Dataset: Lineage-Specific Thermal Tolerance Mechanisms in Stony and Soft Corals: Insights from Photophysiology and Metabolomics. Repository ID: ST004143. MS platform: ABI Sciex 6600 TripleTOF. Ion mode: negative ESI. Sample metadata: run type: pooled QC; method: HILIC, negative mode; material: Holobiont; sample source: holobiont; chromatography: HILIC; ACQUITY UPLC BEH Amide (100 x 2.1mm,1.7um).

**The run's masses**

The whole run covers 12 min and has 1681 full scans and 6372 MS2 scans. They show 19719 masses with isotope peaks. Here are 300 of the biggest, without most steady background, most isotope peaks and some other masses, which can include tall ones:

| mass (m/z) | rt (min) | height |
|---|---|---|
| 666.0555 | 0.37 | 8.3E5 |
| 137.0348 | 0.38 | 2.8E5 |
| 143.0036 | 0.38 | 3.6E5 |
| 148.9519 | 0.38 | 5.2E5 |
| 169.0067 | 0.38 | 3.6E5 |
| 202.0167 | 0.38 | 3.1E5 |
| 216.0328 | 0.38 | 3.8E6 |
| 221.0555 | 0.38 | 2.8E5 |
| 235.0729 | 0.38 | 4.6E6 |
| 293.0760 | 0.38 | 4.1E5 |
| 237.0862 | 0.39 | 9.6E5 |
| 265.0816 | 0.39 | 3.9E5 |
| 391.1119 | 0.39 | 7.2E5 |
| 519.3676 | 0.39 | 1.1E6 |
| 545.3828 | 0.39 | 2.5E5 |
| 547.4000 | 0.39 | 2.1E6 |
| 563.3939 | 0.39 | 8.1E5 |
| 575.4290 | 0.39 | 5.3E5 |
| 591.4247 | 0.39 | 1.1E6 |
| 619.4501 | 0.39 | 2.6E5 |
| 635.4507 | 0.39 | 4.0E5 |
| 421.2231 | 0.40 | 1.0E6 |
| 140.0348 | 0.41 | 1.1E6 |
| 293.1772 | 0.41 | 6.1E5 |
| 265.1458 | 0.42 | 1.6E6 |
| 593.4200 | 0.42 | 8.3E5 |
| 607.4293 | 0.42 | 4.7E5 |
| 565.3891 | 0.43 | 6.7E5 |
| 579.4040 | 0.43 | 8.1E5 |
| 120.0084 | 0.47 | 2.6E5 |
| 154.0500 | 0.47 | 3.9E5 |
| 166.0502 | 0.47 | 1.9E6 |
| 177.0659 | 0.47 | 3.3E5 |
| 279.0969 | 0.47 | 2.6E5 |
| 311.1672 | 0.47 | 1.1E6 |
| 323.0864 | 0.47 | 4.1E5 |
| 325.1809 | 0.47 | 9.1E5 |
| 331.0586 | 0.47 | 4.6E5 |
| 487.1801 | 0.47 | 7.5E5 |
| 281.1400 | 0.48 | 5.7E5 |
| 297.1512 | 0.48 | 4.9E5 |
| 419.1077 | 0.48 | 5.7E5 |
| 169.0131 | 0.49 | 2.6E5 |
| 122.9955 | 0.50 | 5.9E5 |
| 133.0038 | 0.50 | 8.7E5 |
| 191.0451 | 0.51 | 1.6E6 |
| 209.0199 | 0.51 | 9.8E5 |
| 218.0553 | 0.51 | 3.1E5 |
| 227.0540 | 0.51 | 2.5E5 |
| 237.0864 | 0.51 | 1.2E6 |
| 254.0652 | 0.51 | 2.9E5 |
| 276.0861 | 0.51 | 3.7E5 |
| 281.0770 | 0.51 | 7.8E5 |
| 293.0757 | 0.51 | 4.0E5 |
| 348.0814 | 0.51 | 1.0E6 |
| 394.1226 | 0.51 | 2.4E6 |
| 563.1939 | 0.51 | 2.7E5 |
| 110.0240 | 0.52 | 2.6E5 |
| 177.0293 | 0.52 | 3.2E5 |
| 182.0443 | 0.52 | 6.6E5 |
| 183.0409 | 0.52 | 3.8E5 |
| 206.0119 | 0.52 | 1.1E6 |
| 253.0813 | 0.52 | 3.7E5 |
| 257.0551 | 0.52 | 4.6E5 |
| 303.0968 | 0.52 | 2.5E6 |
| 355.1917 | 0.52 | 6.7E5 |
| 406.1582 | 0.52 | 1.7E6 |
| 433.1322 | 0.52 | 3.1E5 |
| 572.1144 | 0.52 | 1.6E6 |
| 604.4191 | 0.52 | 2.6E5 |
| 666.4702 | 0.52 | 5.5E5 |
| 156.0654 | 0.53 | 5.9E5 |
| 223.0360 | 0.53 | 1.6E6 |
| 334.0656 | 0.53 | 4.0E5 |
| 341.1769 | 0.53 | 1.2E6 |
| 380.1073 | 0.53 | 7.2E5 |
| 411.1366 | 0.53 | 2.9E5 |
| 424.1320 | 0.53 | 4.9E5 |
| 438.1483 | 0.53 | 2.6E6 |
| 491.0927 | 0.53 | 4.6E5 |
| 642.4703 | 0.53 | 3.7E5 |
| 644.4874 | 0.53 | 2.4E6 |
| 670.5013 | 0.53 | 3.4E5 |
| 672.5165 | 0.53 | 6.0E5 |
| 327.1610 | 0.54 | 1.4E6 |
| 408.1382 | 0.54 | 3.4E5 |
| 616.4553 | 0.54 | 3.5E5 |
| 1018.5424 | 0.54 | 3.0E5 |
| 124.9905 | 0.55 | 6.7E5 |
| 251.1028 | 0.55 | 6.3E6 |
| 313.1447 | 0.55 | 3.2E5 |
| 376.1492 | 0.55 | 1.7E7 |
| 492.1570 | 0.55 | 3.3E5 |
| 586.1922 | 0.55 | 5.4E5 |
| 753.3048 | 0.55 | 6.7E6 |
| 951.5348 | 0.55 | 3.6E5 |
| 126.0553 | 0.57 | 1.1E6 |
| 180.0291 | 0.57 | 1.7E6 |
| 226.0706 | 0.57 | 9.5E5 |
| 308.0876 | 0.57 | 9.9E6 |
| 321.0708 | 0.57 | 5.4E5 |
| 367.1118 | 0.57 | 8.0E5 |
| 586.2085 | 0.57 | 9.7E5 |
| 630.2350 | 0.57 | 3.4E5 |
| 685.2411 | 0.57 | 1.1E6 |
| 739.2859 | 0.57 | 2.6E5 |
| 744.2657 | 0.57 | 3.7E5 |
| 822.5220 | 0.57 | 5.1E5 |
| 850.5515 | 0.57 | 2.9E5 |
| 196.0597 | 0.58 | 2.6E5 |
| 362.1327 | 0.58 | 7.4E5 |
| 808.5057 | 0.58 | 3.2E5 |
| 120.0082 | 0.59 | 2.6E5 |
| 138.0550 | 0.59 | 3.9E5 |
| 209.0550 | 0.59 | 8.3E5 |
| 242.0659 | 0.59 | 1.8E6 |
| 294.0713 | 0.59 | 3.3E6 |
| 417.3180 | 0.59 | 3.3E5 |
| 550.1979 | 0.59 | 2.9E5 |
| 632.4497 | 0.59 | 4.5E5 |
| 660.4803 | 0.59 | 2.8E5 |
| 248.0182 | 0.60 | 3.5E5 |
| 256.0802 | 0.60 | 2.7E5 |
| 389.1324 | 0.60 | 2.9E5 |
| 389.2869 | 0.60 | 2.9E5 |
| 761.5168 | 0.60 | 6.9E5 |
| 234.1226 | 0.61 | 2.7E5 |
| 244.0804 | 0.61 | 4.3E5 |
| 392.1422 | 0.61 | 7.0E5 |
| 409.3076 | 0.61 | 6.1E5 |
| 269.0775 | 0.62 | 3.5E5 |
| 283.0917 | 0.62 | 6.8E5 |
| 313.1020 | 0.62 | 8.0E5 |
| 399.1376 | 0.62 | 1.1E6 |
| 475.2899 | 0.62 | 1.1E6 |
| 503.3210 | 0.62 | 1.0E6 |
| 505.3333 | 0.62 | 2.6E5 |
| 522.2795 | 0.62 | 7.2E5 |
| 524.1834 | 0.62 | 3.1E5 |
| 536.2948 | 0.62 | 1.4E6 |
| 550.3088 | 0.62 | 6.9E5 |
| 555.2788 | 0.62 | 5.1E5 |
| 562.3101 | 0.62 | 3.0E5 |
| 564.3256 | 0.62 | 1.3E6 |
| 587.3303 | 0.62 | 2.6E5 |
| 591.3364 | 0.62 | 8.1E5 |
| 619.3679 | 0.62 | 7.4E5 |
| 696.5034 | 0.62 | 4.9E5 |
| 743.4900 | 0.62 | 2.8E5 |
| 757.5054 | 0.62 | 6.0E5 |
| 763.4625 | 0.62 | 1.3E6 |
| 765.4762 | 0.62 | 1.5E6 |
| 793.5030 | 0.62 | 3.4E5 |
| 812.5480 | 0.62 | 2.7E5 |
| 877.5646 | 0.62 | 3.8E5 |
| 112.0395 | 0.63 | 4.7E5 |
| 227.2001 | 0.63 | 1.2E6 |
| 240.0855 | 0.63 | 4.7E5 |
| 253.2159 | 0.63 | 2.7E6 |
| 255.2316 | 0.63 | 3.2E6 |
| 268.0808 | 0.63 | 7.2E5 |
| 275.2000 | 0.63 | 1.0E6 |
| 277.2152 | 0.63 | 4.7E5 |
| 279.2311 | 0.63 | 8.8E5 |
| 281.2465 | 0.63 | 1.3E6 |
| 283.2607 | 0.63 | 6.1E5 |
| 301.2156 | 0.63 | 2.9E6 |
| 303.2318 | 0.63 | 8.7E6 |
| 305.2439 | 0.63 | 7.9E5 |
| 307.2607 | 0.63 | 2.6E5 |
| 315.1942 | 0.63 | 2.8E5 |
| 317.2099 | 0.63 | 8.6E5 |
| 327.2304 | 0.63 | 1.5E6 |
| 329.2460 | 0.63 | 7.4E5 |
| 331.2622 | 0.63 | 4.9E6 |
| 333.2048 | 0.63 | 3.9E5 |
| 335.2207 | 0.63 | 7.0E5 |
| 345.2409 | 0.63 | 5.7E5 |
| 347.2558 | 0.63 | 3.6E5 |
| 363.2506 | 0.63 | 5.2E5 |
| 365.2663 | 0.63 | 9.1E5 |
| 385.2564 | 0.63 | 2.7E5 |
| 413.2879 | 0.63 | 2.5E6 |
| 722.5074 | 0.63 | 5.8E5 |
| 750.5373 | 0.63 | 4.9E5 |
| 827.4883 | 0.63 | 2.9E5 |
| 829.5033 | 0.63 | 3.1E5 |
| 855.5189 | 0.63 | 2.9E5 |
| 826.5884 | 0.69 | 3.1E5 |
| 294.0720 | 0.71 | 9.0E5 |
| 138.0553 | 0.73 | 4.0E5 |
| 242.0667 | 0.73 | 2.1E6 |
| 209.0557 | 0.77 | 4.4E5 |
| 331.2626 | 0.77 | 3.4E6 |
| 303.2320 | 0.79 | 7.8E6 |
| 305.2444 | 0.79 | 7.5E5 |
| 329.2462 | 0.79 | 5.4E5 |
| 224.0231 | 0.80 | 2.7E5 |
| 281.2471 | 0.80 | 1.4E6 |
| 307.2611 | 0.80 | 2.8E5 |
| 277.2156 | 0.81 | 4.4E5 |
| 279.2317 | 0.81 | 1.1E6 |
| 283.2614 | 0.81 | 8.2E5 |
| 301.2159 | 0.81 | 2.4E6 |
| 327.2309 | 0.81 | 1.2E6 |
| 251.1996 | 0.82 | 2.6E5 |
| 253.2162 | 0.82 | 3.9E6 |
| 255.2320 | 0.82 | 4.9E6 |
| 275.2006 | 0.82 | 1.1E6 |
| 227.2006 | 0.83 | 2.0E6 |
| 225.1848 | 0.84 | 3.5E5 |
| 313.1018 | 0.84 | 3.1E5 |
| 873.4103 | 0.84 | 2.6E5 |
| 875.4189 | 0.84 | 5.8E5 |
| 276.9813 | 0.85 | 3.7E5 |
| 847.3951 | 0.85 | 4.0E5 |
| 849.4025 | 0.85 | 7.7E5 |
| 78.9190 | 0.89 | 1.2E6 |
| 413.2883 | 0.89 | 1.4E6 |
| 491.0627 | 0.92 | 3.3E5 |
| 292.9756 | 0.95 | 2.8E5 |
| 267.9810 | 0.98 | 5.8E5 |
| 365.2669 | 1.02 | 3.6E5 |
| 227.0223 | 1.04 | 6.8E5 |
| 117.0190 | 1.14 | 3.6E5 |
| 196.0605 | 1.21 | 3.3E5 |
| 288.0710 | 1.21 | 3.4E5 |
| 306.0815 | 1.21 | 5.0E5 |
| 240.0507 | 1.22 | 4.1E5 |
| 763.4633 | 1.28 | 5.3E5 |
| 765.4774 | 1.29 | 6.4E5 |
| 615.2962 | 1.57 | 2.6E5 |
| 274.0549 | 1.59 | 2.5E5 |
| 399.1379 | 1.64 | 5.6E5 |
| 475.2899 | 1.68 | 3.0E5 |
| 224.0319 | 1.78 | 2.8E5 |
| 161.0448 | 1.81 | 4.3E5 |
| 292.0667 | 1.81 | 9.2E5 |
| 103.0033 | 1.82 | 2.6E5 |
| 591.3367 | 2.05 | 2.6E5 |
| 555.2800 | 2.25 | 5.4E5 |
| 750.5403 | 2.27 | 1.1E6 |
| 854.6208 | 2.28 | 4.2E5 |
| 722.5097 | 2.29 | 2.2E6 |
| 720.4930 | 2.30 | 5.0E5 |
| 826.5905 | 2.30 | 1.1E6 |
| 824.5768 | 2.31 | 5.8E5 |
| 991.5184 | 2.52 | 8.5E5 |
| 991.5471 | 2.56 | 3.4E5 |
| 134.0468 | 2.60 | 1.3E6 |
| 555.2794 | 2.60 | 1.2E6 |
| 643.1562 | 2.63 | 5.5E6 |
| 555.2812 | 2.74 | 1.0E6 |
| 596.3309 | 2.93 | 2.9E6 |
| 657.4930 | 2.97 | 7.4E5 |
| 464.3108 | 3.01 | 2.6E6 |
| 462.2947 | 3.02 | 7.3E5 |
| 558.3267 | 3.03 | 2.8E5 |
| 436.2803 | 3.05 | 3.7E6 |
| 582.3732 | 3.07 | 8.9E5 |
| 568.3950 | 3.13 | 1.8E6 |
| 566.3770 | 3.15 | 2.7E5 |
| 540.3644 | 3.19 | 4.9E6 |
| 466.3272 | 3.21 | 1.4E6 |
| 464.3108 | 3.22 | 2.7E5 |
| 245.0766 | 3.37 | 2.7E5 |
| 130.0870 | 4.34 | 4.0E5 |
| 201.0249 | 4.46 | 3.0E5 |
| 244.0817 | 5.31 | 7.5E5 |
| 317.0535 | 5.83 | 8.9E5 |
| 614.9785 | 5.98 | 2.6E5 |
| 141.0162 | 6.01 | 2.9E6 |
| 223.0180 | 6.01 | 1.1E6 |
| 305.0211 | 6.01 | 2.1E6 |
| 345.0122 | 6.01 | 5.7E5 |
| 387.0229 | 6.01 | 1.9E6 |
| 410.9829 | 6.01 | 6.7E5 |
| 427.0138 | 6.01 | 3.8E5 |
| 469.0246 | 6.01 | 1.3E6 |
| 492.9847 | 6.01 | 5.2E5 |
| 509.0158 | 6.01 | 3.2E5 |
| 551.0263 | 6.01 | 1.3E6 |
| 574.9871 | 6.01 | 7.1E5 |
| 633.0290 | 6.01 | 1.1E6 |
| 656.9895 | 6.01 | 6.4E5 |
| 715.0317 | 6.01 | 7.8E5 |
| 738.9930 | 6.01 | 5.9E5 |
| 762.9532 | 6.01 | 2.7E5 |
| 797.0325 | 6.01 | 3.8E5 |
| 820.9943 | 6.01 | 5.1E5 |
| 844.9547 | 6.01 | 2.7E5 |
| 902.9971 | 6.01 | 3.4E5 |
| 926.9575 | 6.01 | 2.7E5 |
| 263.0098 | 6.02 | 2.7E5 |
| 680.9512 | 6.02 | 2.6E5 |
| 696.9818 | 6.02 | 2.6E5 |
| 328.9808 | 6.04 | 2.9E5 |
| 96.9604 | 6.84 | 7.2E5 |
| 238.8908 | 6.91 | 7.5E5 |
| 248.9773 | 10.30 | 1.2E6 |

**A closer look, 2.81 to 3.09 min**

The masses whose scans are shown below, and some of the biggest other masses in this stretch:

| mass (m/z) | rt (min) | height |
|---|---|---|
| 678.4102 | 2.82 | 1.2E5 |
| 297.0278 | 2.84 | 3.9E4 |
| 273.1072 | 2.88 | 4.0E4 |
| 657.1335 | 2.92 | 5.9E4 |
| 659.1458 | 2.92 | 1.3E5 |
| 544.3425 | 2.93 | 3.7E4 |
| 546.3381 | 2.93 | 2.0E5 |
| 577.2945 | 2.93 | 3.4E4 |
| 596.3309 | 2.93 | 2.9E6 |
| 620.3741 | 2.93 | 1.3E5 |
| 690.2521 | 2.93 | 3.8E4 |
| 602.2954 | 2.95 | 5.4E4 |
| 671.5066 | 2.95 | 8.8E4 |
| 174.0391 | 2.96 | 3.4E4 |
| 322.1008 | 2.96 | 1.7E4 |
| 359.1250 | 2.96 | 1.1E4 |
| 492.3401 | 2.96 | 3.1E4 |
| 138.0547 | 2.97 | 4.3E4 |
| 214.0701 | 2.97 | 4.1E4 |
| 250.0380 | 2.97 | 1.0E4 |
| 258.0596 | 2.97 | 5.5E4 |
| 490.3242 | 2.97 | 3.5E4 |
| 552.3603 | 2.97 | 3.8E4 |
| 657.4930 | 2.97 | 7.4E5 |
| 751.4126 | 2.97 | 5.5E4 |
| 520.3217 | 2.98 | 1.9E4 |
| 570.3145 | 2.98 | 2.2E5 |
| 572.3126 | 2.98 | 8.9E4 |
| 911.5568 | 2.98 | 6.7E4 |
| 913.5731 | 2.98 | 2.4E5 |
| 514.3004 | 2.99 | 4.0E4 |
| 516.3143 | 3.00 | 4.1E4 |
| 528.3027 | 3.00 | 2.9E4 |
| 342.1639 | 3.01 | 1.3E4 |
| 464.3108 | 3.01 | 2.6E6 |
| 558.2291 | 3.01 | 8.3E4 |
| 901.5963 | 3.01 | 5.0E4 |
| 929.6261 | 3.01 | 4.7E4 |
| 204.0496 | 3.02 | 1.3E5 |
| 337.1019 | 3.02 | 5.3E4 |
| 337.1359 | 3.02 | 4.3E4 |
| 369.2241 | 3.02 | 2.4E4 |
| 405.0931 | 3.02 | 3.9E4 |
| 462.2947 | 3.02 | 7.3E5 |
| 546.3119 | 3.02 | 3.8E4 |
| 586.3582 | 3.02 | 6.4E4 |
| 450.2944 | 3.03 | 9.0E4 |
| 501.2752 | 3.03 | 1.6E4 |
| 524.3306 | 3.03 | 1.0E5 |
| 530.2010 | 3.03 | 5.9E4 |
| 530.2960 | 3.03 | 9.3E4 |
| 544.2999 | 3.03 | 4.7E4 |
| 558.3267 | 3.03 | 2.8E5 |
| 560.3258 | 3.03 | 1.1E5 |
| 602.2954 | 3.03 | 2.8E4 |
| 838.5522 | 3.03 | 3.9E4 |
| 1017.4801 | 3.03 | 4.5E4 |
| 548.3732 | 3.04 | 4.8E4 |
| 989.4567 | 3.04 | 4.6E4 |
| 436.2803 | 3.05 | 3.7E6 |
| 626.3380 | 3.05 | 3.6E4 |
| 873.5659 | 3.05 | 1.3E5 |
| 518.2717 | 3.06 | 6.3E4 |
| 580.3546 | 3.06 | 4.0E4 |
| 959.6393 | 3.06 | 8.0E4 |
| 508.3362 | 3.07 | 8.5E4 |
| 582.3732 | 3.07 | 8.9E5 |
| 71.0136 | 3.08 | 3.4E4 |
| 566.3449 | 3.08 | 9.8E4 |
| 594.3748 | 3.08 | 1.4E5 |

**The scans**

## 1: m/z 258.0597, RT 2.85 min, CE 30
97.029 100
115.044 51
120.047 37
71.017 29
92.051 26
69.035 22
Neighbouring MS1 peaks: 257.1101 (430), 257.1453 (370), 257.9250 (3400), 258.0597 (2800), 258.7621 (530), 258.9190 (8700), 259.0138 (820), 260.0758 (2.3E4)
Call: The ion is C10H12NO7-. This scan alone may not settle the call. The spectrum may be mixed.
Annotated peaks:
  69.035 = C4H5O-
  92.051 = C6H6N-
  97.029 = C5H5O2-

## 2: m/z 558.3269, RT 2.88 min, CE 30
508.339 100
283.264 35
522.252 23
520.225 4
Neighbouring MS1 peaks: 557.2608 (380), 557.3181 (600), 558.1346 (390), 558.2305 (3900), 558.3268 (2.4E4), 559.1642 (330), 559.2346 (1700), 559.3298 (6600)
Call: Tentatively the lipid LPC 18:0 (C26H54NO7P, [M+Cl]-).
Annotated peaks:
  283.264 = C18H35O2-

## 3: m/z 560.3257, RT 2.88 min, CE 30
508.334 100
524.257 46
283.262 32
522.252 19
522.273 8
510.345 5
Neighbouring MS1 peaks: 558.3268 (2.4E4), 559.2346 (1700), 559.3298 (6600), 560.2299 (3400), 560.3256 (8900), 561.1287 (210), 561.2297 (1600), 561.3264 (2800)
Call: Tentative composition C26H54ClNO7P-. The selected precursor is its M+2 isotope peak.

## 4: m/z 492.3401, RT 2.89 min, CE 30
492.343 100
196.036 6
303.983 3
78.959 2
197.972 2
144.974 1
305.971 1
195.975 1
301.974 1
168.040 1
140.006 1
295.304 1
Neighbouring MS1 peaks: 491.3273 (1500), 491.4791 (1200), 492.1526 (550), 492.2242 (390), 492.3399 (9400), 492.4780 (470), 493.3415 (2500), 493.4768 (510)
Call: The ion is C25H51NO6P-. This scan alone may not settle the call.

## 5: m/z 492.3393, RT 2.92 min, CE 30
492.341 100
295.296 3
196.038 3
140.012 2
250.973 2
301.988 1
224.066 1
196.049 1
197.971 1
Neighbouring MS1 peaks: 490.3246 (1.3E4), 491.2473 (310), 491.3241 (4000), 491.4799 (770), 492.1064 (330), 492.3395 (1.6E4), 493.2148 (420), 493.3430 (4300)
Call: The ion is C25H51NO6P-. This scan alone may not settle the call.

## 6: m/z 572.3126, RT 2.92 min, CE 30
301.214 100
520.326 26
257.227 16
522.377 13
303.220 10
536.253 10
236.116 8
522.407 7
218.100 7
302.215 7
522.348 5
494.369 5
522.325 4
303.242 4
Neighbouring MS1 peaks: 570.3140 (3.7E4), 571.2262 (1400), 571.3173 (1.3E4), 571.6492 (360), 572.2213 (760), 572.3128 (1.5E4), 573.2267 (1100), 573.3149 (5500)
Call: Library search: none. Candidate ion formulas, none certain: C25H51NO11P-, score 0.09.

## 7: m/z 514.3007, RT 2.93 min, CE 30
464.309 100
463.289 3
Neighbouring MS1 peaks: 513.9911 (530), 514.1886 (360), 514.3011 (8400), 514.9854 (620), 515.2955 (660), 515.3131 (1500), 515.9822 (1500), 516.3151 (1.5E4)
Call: Ion C24H50ClNO6P-, likely [M+Cl]- of C24H50NO6P; structure open.

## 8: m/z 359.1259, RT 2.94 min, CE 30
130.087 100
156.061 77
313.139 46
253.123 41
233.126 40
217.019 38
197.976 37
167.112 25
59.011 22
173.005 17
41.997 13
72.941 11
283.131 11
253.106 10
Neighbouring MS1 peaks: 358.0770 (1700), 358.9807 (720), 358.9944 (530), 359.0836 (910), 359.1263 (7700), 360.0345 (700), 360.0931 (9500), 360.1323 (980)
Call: Tentative composition C16H20N2NaO6-. This ion alone may not settle the call.

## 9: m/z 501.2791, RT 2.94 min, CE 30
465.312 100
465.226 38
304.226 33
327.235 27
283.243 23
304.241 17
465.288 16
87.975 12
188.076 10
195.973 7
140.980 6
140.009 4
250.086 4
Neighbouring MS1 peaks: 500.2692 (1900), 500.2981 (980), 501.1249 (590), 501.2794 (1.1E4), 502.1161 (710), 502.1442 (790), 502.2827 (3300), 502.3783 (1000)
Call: Tentative composition C29H41O7-. This scan alone may not settle the call.

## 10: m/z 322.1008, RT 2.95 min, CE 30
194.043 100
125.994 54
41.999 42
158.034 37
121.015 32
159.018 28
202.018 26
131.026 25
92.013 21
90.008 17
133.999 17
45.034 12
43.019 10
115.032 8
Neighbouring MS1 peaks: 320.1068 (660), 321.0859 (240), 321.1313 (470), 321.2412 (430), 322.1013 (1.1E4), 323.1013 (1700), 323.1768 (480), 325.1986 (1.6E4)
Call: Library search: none. Candidate ion formulas, none certain: C14H16N3O6-, score 0.09. Small ions: 45.034 C2H5O-, 43.019 C2H3O-.

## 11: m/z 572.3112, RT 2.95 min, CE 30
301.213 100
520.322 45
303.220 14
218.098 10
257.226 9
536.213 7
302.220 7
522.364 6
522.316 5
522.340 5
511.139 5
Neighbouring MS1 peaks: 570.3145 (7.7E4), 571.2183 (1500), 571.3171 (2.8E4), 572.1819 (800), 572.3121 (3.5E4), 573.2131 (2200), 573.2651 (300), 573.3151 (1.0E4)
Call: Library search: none. Formula: undetermined.

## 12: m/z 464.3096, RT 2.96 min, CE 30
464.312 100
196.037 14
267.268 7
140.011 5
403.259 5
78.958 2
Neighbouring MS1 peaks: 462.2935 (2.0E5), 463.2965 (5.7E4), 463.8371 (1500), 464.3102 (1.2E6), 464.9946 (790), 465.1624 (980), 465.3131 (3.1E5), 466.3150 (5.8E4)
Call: The ion is C23H47NO6P-. Likely class: Glycerophospholipids.
Annotated peaks:
  78.958 = O3P-
  140.011 = C2H7NO4P-
  196.037 = C5H11NO5P-
  267.268 = C18H35O-
  403.259 = C21H40O5P- loss of C2H7NO
  464.312 = C23H47NO6P- precursor

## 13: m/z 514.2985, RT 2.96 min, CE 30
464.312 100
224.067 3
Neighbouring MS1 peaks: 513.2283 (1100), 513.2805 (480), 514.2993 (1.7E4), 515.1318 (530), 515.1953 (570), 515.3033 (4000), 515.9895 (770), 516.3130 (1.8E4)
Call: Ion C24H50ClNO6P-, likely [M+Cl]- of C24H50NO6P; structure open.

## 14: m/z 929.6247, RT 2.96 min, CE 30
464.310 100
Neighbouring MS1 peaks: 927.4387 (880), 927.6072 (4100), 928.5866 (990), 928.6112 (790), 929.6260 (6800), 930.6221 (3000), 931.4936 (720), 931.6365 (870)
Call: Appears at about the same time as scan 12, and the two masses fit one molecule, C23H48NO6P, as [M-H]- there and [2M-H]- here. So this ion is probably C46H95N2O12P2-.

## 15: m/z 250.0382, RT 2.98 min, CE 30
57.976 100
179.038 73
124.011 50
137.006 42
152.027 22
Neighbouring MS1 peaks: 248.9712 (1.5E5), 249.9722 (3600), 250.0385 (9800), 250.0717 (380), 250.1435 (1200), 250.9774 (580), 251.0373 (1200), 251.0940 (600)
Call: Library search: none. Formula: undetermined.

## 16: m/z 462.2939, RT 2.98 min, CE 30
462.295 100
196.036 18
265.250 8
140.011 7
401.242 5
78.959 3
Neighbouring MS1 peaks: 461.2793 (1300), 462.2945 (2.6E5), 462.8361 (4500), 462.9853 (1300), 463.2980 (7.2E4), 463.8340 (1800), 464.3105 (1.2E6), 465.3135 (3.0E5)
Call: The ion is C23H45NO6P-. Likely class: Glycerophospholipids.
Annotated peaks:
  78.959 = O3P-
  140.011 = C2H7NO4P-
  196.036 = C5H11NO5P-
  265.250 = C18H33O-
  401.242 = C21H38O5P- loss of C2H7NO
  462.295 = C23H45NO6P- precursor

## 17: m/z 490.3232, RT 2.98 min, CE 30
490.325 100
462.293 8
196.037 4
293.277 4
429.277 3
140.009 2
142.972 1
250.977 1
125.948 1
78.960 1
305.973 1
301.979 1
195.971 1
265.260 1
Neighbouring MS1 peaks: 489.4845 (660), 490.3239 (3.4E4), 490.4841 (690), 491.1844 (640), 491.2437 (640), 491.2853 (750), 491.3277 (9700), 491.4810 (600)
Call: The ion is C25H49NO6P-. Likely class: Glycerophospholipids. This scan alone may not settle the call.
Annotated peaks:
  78.960 = O3P-
  196.037 = C5H11NO5P-
  429.277 = C23H42O5P- loss of C2H7NO
  462.293 = C23H45NO6P- loss of C2H4
  490.325 = C25H49NO6P- precursor

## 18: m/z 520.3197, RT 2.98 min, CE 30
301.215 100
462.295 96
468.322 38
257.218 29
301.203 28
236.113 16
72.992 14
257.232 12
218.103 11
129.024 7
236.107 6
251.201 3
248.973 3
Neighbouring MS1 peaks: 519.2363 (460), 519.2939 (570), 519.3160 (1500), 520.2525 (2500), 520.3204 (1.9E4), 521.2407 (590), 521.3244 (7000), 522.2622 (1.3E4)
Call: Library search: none. Candidate ion formulas, none certain: C28H46N3O4S-, score 0.13. Small ions: 72.992 C2HO3-.

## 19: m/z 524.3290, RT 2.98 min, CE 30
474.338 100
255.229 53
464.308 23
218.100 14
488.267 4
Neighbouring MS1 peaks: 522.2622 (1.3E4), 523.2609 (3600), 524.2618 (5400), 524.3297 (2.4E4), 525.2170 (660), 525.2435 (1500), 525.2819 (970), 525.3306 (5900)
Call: Appears at about the same time as scan 12, and the two masses fit one molecule, C23H48NO6P, as [M-H]- there and [M+CH3COO]- here. The ion is then C25H51NO8P-.

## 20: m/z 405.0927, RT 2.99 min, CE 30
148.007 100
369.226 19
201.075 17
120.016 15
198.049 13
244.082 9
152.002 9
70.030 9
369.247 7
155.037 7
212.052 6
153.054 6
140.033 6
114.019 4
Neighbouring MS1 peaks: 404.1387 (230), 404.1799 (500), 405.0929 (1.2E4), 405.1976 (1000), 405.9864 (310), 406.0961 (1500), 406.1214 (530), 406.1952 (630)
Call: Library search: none. Formula: undetermined. Small ions: 70.030 C3H4NO-.

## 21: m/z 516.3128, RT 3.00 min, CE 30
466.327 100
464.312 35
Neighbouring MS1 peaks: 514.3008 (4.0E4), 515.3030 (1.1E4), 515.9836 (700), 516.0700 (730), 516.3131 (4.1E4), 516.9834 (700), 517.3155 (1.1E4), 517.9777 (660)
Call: Tentative composition C24H50ClNO6P-. The selected precursor is its M+2 isotope peak.

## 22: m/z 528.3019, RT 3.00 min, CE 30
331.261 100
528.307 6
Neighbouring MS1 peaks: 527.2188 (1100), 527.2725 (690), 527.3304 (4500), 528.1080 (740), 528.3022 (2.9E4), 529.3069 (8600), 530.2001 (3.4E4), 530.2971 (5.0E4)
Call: Probably LPE 22:4, C27H48NO7P, as [M-H]-.
Annotated peaks:
  331.261 = C22H35O2-
  528.307 = C27H47NO7P- precursor

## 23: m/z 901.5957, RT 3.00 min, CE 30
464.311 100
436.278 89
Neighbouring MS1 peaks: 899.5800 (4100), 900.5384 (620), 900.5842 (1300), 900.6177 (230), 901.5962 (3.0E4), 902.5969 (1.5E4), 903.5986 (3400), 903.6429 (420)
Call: Tentative composition C44H91N2O12P2-. This ion alone may not settle the call.

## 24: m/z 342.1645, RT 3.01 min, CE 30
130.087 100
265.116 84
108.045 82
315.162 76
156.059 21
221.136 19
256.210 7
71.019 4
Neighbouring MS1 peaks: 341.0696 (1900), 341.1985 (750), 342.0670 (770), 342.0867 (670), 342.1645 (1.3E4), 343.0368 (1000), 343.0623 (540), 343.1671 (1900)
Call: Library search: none. Candidate ion formulas, none certain: C13H29NO7P-, score 0.11; C15H24N3O6-, score 0.08.

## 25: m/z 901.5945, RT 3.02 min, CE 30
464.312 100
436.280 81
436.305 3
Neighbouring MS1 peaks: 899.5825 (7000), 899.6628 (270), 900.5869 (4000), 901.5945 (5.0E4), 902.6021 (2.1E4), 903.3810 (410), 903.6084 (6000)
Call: Tentatively the lipid LPE O-17:1 (C22H46NO6P, [2M-H]-). This ion alone may not settle the call.

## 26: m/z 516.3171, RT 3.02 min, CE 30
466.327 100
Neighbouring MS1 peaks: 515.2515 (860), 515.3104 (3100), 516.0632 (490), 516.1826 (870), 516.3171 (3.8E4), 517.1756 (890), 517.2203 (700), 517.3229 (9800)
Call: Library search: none. Candidate ion formulas, none certain: C24H52ClNO6P-, score 0.12.

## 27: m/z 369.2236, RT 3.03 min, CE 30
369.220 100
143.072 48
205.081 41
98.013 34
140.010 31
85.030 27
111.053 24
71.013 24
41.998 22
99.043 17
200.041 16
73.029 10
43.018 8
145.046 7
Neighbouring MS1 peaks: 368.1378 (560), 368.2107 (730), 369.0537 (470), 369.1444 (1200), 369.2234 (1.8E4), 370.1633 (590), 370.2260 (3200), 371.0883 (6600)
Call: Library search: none. Formula: undetermined. Small ions: 85.030 C4H5O2-, 73.029 C3H5O2-, 71.013 C3H3O2-, 43.018 C2H3O-.

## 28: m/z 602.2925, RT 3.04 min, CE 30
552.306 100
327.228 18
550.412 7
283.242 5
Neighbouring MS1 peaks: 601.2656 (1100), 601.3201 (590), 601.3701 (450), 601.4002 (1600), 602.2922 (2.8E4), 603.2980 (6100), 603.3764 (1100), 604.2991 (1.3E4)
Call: Tentatively the lipid LPC 22:6 (C30H50NO7P, [M+Cl]-).
Annotated peaks:
  283.242 = C21H31-

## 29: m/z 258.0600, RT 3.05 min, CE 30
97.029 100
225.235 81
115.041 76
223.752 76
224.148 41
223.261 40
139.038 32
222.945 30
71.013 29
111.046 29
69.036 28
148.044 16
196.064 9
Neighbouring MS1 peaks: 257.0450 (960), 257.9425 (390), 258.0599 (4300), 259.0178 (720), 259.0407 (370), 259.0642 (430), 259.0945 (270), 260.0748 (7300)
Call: Ion C10H12NO7-, likely [M-H]- of C10H13NO7; structure open. This scan alone may not settle the call.
Annotated peaks:
  69.036 = C4H5O-
  71.013 = C3H3O2-
  97.029 = C5H5O2-
  111.046 = C6H7O2-
  115.041 = C5H7O3-
  139.038 = C7H7O3-

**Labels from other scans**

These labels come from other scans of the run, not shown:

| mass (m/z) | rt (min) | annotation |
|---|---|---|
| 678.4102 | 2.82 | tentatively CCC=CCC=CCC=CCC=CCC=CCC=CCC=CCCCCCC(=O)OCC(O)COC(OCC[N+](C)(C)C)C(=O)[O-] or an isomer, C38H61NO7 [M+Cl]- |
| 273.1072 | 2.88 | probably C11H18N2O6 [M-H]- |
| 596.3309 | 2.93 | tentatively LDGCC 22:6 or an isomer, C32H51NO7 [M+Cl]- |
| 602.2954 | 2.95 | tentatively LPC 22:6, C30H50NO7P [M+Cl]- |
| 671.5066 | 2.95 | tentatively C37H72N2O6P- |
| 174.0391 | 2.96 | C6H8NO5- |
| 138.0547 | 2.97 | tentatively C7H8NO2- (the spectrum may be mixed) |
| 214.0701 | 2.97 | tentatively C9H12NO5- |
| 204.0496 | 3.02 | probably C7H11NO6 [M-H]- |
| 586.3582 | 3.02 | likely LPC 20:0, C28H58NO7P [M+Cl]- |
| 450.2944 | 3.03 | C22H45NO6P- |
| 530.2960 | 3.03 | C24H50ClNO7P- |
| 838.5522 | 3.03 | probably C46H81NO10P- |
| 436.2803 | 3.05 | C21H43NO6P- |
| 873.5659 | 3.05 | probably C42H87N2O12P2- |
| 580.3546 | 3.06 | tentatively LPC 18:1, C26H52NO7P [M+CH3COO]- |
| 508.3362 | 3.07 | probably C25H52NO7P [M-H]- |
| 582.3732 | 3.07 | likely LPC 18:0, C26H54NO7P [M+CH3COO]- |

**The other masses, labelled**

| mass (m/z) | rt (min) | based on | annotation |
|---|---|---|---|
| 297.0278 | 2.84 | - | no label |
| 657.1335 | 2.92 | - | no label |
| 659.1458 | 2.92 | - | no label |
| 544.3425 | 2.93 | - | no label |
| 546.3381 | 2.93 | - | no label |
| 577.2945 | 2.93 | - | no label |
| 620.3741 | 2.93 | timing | probably [M+CH3COO]- of the molecule that gives 596.3309 (tentatively LDGCC 22:6 or an isomer) |
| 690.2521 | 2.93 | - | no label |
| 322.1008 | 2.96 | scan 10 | no label |
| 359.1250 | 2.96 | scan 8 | tentatively C16H20N2NaO6- |
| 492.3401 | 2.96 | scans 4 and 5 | probably C25H51NO6P- |
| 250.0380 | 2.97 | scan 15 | no label |
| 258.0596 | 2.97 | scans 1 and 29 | probably C10H13NO7 [M-H]- |
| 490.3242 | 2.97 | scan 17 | probably C25H49NO6P- |
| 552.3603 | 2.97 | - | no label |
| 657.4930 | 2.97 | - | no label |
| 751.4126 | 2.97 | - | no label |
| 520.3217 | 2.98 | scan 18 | no label |
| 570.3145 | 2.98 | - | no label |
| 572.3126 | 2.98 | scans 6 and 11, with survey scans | probably an isotope peak of 570.3145 |
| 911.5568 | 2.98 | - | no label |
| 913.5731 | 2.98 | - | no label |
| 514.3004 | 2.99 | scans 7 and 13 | probably C24H50NO6P [M+Cl]- |
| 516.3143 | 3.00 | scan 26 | no label |
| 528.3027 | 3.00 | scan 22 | likely LPE 22:4, C27H48NO7P [M-H]- |
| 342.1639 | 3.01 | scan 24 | no label |
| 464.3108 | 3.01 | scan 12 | C23H47NO6P-, which with 524.3306, 546.3119 and 929.6261 fits [M-H]- of C23H48NO6P |
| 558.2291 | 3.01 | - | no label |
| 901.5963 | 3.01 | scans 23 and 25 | tentatively LPE O-17:1, C22H46NO6P [2M-H]- |
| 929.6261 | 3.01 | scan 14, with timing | probably [2M-H]- of the molecule that gives 464.3108 (C23H48NO6P) |
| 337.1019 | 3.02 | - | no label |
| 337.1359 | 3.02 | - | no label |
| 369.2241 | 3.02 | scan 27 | no label |
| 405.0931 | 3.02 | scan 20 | no label |
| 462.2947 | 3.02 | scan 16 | C23H45NO6P- |
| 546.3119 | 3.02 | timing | probably [M-H+CH3COONa]- of the molecule that gives 464.3108 (C23H48NO6P) |
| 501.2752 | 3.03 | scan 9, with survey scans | probably an isotope peak of 500.2730, and not the ion that its scan alone suggests |
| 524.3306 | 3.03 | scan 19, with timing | probably [M+CH3COO]- of the molecule that gives 464.3108 (C23H48NO6P) |
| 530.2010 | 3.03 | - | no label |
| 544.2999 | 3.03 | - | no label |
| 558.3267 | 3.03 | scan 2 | tentatively LPC 18:0, C26H54NO7P [M+Cl]- |
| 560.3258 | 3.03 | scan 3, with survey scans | probably an isotope peak of 558.3267 |
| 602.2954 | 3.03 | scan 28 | tentatively LPC 22:6, C30H50NO7P [M+Cl]- |
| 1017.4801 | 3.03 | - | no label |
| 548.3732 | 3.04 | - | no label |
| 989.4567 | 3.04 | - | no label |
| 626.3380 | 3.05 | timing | probably [M+CH3COO]- of the molecule that gives 602.2954 (tentatively LPC 22:6) |
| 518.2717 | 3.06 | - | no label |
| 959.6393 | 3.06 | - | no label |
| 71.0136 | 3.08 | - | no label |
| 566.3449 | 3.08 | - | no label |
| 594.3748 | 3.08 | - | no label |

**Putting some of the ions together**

- At 2.93 min, 2 masses probably come from one molecule, tentatively LDGCC 22:6 or an isomer (C32H51NO7): 596.3309 [M+Cl]- and 620.3741 [M+CH3COO]-.
- At 3.01 min, 4 masses probably come from one molecule, C23H48NO6P: 464.3108 [M-H]-, 524.3306 [M+CH3COO]-, 546.3119 [M-H+CH3COONa]- and 929.6261 [2M-H]-.
- At 3.03 min, 2 masses probably come from one molecule, tentatively LPC 22:6 (C30H50NO7P): 602.2954 [M+Cl]- and 626.3380 [M+CH3COO]-.